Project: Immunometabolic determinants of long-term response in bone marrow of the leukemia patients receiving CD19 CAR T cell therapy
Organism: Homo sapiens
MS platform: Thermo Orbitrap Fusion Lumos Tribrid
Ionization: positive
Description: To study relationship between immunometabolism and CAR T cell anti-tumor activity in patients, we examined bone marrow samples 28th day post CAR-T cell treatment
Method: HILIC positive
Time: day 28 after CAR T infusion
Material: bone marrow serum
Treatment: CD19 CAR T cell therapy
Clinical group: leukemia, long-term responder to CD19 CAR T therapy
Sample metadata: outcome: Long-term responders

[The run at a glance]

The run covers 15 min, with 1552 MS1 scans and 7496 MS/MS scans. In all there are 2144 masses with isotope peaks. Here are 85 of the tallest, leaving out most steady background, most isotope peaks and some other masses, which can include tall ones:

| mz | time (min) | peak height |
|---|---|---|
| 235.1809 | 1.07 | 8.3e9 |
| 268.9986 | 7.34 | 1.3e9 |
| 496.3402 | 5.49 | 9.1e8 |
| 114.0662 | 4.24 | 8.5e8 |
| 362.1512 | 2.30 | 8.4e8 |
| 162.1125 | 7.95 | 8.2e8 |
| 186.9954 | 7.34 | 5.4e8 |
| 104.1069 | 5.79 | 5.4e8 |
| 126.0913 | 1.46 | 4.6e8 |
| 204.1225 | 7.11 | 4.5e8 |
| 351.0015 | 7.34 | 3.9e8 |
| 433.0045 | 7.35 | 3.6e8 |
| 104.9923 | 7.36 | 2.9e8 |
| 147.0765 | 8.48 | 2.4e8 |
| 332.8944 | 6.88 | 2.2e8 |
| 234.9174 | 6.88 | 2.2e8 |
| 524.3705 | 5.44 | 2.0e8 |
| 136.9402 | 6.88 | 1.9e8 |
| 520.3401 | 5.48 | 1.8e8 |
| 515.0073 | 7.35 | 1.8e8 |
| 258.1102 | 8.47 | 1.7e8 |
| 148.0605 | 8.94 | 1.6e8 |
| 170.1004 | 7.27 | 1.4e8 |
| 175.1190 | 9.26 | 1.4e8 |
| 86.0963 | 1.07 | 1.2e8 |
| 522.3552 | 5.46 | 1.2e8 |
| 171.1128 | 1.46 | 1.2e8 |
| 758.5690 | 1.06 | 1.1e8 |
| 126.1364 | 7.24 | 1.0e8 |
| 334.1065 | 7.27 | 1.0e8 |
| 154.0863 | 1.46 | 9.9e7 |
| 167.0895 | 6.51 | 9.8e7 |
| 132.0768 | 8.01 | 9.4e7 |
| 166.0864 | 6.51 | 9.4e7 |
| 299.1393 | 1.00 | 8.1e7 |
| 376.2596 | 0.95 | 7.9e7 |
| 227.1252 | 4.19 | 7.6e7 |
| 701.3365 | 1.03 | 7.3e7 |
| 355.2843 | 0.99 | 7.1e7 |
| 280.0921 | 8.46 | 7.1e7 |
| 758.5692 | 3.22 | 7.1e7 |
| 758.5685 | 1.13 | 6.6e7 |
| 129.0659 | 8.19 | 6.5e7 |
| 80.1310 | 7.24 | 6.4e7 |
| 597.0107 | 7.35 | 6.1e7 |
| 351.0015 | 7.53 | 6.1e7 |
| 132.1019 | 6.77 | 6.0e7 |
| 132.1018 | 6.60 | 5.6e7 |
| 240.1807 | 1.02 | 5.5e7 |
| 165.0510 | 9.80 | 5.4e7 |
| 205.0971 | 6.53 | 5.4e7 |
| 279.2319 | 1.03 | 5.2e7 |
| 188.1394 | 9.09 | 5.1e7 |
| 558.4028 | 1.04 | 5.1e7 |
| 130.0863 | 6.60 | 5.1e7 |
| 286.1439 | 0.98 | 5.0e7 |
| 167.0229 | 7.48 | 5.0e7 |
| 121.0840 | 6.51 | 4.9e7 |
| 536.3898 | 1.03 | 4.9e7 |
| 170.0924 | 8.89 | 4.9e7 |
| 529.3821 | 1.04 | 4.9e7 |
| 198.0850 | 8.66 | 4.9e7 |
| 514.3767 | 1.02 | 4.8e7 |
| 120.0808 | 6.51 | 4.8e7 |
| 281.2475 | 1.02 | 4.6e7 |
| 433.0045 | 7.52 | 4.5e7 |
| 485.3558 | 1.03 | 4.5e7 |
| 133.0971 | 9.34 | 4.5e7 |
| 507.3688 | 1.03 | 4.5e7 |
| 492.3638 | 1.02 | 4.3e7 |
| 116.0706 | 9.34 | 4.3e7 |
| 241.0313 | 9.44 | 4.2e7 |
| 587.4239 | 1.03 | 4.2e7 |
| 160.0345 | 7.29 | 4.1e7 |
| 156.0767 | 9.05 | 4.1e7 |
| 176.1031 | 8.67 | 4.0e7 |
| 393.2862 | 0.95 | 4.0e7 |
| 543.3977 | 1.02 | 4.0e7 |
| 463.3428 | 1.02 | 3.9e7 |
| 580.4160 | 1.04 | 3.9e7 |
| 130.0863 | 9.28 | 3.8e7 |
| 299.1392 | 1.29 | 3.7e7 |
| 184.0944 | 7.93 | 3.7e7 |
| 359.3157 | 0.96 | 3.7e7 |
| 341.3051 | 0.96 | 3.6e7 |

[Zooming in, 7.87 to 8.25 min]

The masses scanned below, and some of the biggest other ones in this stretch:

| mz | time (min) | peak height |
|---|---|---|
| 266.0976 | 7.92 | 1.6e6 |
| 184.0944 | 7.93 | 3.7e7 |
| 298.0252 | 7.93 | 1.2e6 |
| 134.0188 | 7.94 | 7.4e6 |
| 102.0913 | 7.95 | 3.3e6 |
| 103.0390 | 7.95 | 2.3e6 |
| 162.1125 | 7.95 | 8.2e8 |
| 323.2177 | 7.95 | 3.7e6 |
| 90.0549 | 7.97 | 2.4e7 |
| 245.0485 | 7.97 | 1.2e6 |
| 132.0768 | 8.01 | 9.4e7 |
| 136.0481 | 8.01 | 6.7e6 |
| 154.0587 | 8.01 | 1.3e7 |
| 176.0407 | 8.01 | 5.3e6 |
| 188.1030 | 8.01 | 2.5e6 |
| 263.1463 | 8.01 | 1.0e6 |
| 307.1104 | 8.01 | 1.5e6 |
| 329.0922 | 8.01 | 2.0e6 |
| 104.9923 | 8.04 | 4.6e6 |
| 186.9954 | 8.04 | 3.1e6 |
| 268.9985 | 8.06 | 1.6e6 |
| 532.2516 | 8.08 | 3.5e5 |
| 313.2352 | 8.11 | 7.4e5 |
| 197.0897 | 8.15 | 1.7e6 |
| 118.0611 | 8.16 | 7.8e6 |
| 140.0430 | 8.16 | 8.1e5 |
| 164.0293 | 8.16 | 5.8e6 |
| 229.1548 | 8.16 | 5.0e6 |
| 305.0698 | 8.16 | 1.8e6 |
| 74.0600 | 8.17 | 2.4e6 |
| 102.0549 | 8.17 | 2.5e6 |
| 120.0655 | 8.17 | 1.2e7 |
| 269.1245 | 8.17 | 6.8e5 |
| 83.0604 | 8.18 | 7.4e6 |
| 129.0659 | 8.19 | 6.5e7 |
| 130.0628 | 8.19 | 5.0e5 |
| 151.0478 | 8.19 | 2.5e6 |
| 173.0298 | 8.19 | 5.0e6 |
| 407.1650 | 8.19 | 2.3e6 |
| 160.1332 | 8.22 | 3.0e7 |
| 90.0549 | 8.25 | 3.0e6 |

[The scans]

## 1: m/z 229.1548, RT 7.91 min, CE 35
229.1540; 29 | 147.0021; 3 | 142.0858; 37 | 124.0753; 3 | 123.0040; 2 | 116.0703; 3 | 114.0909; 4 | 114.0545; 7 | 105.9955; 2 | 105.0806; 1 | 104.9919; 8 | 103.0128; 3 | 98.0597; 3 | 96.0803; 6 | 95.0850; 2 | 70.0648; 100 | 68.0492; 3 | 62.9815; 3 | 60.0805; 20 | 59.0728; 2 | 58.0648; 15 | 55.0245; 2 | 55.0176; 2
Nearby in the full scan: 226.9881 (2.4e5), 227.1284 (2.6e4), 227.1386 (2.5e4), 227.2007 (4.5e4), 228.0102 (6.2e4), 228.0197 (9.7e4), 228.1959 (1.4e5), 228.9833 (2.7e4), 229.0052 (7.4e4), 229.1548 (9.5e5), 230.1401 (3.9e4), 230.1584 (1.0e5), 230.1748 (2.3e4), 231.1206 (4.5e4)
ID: The ion is C11H21N2O3+. Class: Carboxylic acids and derivatives.
Peak assignments: m/z 229.1540 precursor; m/z 142.0858 C7H12NO2+ (loss of C4H9NO); m/z 114.0545 C5H8NO2+; m/z 96.0803 C6H10N+; m/z 70.0648 C4H8N+; m/z 60.0805 C3H10N+; m/z 58.0648 C3H8N+

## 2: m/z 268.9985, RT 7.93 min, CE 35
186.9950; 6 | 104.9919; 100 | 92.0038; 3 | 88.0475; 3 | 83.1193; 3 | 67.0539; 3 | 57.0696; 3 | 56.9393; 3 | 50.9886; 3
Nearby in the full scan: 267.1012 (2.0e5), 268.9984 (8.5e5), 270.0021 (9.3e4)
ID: Likely salt cluster ion: C6H9O6Na4+.

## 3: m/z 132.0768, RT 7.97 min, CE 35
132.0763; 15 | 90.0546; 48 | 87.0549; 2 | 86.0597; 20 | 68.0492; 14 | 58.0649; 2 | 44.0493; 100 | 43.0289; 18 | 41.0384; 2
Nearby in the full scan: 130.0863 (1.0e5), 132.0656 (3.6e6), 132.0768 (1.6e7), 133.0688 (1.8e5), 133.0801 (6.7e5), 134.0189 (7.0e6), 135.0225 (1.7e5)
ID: Putatively Creatine (C4H9N3O2, [M+H]+): N=C(N)N(C)CC(=O)O.
Peak assignments: m/z 132.0763 precursor; m/z 90.0546 C3H8NO2+ (loss of CH2N2); m/z 87.0549 C3H7N2O+ (loss of CH3NO); m/z 44.0493 C2H6N+ (loss of C2H4N2O2)

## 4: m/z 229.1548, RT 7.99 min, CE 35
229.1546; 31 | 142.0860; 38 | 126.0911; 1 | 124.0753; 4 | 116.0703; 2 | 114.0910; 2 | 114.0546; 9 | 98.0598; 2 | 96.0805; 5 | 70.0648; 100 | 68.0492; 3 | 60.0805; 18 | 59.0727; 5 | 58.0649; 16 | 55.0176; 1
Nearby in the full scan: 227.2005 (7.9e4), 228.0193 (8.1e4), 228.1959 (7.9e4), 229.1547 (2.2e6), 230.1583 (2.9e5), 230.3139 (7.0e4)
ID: The ion is C11H21N2O3+.
Peak assignments: m/z 229.1546 precursor; m/z 142.0860 C7H12NO2+ (loss of C4H9NO); m/z 124.0753 C7H10NO+; m/z 114.0546 C5H8NO2+; m/z 96.0805 C6H10N+; m/z 70.0648 C4H8N+; m/z 60.0805 C3H10N+; m/z 58.0649 C3H8N+

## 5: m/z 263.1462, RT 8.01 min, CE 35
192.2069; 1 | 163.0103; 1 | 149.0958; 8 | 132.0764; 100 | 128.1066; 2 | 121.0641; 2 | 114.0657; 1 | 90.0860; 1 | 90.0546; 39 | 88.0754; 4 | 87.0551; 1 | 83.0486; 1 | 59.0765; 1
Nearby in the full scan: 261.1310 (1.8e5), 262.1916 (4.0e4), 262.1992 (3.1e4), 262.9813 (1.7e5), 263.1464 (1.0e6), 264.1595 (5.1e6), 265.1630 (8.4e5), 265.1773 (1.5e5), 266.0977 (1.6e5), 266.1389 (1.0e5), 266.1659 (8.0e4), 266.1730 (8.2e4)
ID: Elutes with scan 3, and together they fit one molecule, C4H9N3O2, as [M+H]+ there and [2M+H]+ here. Likely Creatine, CN(CC(=O)O)C(=N)N (C4H9N3O2, [2M+H]+). This ion alone may not settle the call.
Peak assignments: m/z 132.0764 C4H10N3O2+; m/z 90.0546 C3H8NO2+

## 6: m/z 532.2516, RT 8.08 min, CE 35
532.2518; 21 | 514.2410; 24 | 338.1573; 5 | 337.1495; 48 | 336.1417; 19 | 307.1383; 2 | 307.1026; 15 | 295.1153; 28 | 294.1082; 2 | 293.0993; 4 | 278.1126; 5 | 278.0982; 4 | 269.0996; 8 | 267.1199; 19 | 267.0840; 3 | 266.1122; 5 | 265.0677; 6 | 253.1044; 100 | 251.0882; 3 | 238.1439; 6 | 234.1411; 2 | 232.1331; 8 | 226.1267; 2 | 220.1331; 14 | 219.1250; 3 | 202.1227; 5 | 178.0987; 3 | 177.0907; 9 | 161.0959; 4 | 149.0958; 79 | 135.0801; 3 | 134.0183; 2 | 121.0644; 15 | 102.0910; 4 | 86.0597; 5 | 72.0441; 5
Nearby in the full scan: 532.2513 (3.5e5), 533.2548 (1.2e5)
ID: Fragments with one fitting formula: 149.0958 C10H13O+, 121.0644 C8H9O+, 72.0441 C3H6NO+. No confident formula. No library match.

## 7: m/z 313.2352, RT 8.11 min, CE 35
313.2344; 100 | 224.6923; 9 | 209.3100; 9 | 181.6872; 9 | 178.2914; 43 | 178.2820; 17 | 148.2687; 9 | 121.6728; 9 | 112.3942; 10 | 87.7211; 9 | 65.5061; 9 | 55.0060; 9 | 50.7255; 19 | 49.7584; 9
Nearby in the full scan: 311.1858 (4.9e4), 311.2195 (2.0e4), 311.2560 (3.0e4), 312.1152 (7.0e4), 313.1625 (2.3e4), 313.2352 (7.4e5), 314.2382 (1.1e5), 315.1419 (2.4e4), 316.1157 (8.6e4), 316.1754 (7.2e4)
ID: The ion is C16H34NaO4+. This ion alone may not settle the call.

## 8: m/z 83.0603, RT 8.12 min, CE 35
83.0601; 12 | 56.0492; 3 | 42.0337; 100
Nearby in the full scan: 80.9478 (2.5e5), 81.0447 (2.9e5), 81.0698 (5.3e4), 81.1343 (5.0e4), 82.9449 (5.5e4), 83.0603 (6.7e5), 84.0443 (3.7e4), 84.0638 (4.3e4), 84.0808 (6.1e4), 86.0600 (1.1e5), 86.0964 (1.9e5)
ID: The ion is C4H7N2+.
Peak assignments: m/z 83.0601 precursor; m/z 42.0337 C2H4N+ (loss of C2H3N)

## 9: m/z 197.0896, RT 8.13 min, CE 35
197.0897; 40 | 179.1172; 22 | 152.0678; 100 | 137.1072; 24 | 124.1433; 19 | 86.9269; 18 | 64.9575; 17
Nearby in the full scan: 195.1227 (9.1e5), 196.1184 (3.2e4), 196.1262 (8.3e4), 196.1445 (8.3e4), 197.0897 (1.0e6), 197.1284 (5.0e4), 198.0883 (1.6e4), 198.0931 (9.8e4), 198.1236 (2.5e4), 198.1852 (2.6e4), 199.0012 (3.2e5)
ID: Tentative composition C7H14N2NaO3+. Class: Carboxylic acids and derivatives. This scan alone may not settle the call.
Peak assignments: m/z 197.0897 precursor; m/z 152.0678 C6H11NNaO2+ (loss of CH3NO)

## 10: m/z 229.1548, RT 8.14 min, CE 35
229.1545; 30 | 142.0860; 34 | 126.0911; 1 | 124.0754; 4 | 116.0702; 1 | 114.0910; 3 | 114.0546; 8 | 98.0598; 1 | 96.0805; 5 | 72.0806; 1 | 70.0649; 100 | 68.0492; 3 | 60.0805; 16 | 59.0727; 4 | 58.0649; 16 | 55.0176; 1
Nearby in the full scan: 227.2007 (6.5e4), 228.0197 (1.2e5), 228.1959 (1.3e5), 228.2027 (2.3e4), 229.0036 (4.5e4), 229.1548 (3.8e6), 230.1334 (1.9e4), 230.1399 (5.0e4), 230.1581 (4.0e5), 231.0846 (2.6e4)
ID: The ion is C11H21N2O3+. Class: Carboxylic acids and derivatives.
Peak assignments: m/z 229.1545 precursor; m/z 142.0860 C7H12NO2+ (loss of C4H9NO); m/z 114.0546 C5H8NO2+; m/z 96.0805 C6H10N+; m/z 70.0649 C4H8N+; m/z 60.0805 C3H10N+; m/z 58.0649 C3H8N+

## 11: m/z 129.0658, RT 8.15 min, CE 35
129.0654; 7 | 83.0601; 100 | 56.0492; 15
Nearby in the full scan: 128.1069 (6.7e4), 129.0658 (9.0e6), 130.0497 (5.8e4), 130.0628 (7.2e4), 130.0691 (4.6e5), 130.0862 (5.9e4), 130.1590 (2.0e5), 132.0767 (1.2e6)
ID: The ion is C5H9N2O2+.
Peak assignments: m/z 129.0654 precursor; m/z 83.0601 C4H7N2+ (loss of CH2O2); m/z 56.0492 C3H6N+ (loss of C2H3NO2)

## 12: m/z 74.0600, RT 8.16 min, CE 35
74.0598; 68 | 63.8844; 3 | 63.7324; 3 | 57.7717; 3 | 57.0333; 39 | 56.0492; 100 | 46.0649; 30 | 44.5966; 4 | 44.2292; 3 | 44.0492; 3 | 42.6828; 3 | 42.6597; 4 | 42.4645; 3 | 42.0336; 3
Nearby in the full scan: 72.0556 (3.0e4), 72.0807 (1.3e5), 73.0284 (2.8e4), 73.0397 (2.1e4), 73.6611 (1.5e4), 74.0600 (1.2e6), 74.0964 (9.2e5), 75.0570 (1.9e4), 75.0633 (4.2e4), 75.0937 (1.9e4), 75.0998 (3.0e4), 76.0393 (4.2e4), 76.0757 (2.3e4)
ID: Likely formula C3H7NO ([M+H]+, ion C3H8NO+).
Chance of each structure for C3H7NO [M+H]+: Aminoacetone, CC(=O)CN 0.15; Propanamide, CCC(N)=O 0.09; 2-aminoprop-2-en-1-ol, C=C(N)CO 0.03; none of these 0.73
Peak assignments: m/z 74.0598 precursor; m/z 57.0333 C3H5O+ (loss of NH3); m/z 56.0492 C3H6N+ (loss of H2O); m/z 46.0649 C2H8N+ (loss of CO)

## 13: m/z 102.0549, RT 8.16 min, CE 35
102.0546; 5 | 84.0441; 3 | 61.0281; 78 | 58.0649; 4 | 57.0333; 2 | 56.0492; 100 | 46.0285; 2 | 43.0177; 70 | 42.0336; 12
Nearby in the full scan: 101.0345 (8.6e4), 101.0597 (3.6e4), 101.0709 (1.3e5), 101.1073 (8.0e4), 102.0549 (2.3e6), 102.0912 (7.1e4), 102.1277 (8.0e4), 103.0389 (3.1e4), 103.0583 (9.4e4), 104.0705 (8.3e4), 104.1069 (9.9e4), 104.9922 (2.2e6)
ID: The ion is C4H8NO2+.
Peak assignments: m/z 102.0546 precursor; m/z 61.0281 C2H5O2+ (loss of C2H3N); m/z 58.0649 C3H8N+ (loss of CO2); m/z 56.0492 C3H6N+ (loss of CH2O2); m/z 43.0177 C2H3O+ (loss of C2H5NO); m/z 42.0336 C2H4N+ (loss of C2H4O2)

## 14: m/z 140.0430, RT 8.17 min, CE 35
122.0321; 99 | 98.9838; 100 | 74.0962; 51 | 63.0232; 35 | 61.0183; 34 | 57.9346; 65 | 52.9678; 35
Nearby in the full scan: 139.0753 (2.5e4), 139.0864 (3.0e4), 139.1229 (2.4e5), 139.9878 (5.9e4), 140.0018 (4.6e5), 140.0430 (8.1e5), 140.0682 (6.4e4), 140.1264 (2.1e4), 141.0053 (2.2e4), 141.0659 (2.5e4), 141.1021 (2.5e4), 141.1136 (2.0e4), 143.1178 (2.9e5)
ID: The ion is C3H7N3NaO2+. This ion alone may not settle the call. Much of the strong signal is not assigned to this ion.

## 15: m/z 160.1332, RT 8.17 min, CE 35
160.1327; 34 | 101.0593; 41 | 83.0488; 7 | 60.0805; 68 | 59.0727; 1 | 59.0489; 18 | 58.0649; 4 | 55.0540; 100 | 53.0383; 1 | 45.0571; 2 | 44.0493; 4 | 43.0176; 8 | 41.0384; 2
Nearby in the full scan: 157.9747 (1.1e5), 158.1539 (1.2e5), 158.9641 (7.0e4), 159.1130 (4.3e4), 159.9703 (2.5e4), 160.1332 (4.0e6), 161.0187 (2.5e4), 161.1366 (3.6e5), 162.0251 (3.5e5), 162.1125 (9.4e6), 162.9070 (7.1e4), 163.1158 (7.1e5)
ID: The ion is C8H18NO2+.
Peak assignments: m/z 160.1327 precursor; m/z 101.0593 C5H9O2+ (loss of C3H9N); m/z 83.0488 C5H7O+; m/z 60.0805 C3H10N+; m/z 59.0489 C3H7O+; m/z 58.0649 C3H8N+; m/z 55.0540 C4H7+; m/z 43.0176 C2H3O+

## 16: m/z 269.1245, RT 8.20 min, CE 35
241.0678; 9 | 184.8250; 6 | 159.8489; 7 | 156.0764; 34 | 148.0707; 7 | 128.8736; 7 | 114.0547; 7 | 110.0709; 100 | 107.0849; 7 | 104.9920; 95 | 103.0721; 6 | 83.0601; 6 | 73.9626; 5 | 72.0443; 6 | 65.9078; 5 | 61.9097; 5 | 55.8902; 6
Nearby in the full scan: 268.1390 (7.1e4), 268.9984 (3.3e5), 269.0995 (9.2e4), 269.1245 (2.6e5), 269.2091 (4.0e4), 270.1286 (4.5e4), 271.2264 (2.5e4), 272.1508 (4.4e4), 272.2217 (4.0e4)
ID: [M+H]+ of C11H16N4O4; best candidate, uncertain: N-Acetyl-L-carnosine, CC(=O)NCCC(=O)NC(Cc1cnc[nH]1)C(=O)O. The spectrum may be mixed.
Chance of each structure for C11H16N4O4 [M+H]+: N-Acetyl-L-carnosine, CC(=O)NCCC(=O)NC(Cc1cnc[nH]1)C(=O)O 0.55; none of these 0.45
Peak assignments: m/z 156.0764 C6H10N3O2+; m/z 148.0707 C4H10N3O3+; m/z 114.0547 C5H8NO2+; m/z 110.0709 C5H8N3+; m/z 107.0849 C8H11+; m/z 83.0601 C4H7N2+; m/z 72.0443 C3H6NO+

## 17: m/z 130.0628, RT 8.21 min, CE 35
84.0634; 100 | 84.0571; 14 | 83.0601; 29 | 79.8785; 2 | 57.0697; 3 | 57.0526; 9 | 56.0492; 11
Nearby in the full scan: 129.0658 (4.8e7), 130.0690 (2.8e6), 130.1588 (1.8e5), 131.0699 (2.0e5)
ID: The ion is C7H9NNa+. This ion alone may not settle the call. Much of the strong signal is not assigned to this ion. The spectrum may be mixed.

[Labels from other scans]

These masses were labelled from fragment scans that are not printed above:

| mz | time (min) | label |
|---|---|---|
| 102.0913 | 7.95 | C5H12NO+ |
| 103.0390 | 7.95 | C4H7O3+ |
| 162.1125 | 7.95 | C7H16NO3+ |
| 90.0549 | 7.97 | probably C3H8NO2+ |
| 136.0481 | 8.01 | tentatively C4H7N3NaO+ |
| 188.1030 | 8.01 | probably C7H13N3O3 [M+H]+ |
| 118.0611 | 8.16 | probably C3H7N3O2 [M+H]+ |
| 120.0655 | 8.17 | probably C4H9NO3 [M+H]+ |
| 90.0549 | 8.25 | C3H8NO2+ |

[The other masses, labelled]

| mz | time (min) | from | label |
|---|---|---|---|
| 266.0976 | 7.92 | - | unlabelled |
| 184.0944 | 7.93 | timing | probably [M+Na]+ of the molecule that gives 162.1125 (C7H15NO3) |
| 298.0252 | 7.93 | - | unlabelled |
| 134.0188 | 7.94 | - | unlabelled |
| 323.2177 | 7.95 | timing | probably [2M+H]+ of the molecule that gives 162.1125 (C7H15NO3) |
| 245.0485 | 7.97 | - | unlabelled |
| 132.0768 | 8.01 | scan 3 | putatively Creatine, C4H9N3O2 [M+H]+ |
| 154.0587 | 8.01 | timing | probably [M+Na]+ of the molecule that gives 132.0768 (putatively Creatine) |
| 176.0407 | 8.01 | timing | probably [M+2Na-H]+ of the molecule that gives 132.0768 (putatively Creatine) |
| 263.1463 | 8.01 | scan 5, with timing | probably [2M+H]+ of the molecule that gives 132.0768 (putatively Creatine) |
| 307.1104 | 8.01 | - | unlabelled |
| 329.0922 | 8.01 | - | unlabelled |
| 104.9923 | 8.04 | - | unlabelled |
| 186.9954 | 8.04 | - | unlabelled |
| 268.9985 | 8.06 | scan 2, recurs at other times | probably a salt cluster ion (perhaps background, or a peak's tail) |
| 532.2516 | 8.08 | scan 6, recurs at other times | unlabelled (perhaps background, or a peak's tail) |
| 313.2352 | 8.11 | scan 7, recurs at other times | probably C16H34NaO4+ (perhaps background, or a peak's tail) |
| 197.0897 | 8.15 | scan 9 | tentatively C7H14N2NaO3+ |
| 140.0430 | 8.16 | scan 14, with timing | probably [M+Na]+ of the molecule that gives 118.0611 (C3H7N3O2) |
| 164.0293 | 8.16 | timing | probably [M+2Na-H]+ of the molecule that gives 120.0655 (C4H9NO3) |
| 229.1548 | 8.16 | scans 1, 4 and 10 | C11H21N2O3+ |
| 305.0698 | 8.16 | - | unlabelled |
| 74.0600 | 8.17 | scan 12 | probably C3H7NO [M+H]+ |
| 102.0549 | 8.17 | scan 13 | C4H8NO2+ |
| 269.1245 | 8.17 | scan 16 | tentatively N-Acetyl-L-carnosine, C11H16N4O4 [M+H]+ (the spectrum may be mixed) |
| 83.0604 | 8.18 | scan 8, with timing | C4H7N2+, probably an in-source fragment of the molecule that gives 129.0659 (C5H8N2O2) |
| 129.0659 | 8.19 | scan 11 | C5H9N2O2+, which with 151.0478, 173.0298 and 83.0604 fits [M+H]+ of C5H8N2O2 |
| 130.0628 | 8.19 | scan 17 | probably C7H9NNa+ (the spectrum may be mixed) |
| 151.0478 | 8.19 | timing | probably [M+Na]+ of the molecule that gives 129.0659 (C5H8N2O2) |
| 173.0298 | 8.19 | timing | probably [M+2Na-H]+ of the molecule that gives 129.0659 (C5H8N2O2) |
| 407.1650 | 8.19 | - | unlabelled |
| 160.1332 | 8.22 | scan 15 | C8H18NO2+ |

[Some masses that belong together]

- At 7.95 min, 3 masses probably come from one molecule, C7H15NO3: 162.1125 [M+H]+, 184.0944 [M+Na]+ and 323.2177 [2M+H]+.
- At 8.01 min, 4 masses probably come from one molecule, putatively Creatine (C4H9N3O2): 132.0768 [M+H]+, 154.0587 [M+Na]+, 176.0407 [M+2Na-H]+ and 263.1463 [2M+H]+.
- At 8.16 min, 2 masses probably come from one molecule, C3H7N3O2: 118.0611 [M+H]+ and 140.0430 [M+Na]+.
- At 8.17 min, 2 masses probably come from one molecule, C4H9NO3: 120.0655 [M+H]+ and 164.0293 [M+2Na-H]+.
- At 8.19 min, 4 masses probably come from one molecule, C5H8N2O2: 129.0659 [M+H]+, 151.0478 [M+Na]+, 173.0298 [M+2Na-H]+ and 83.0604 fragment.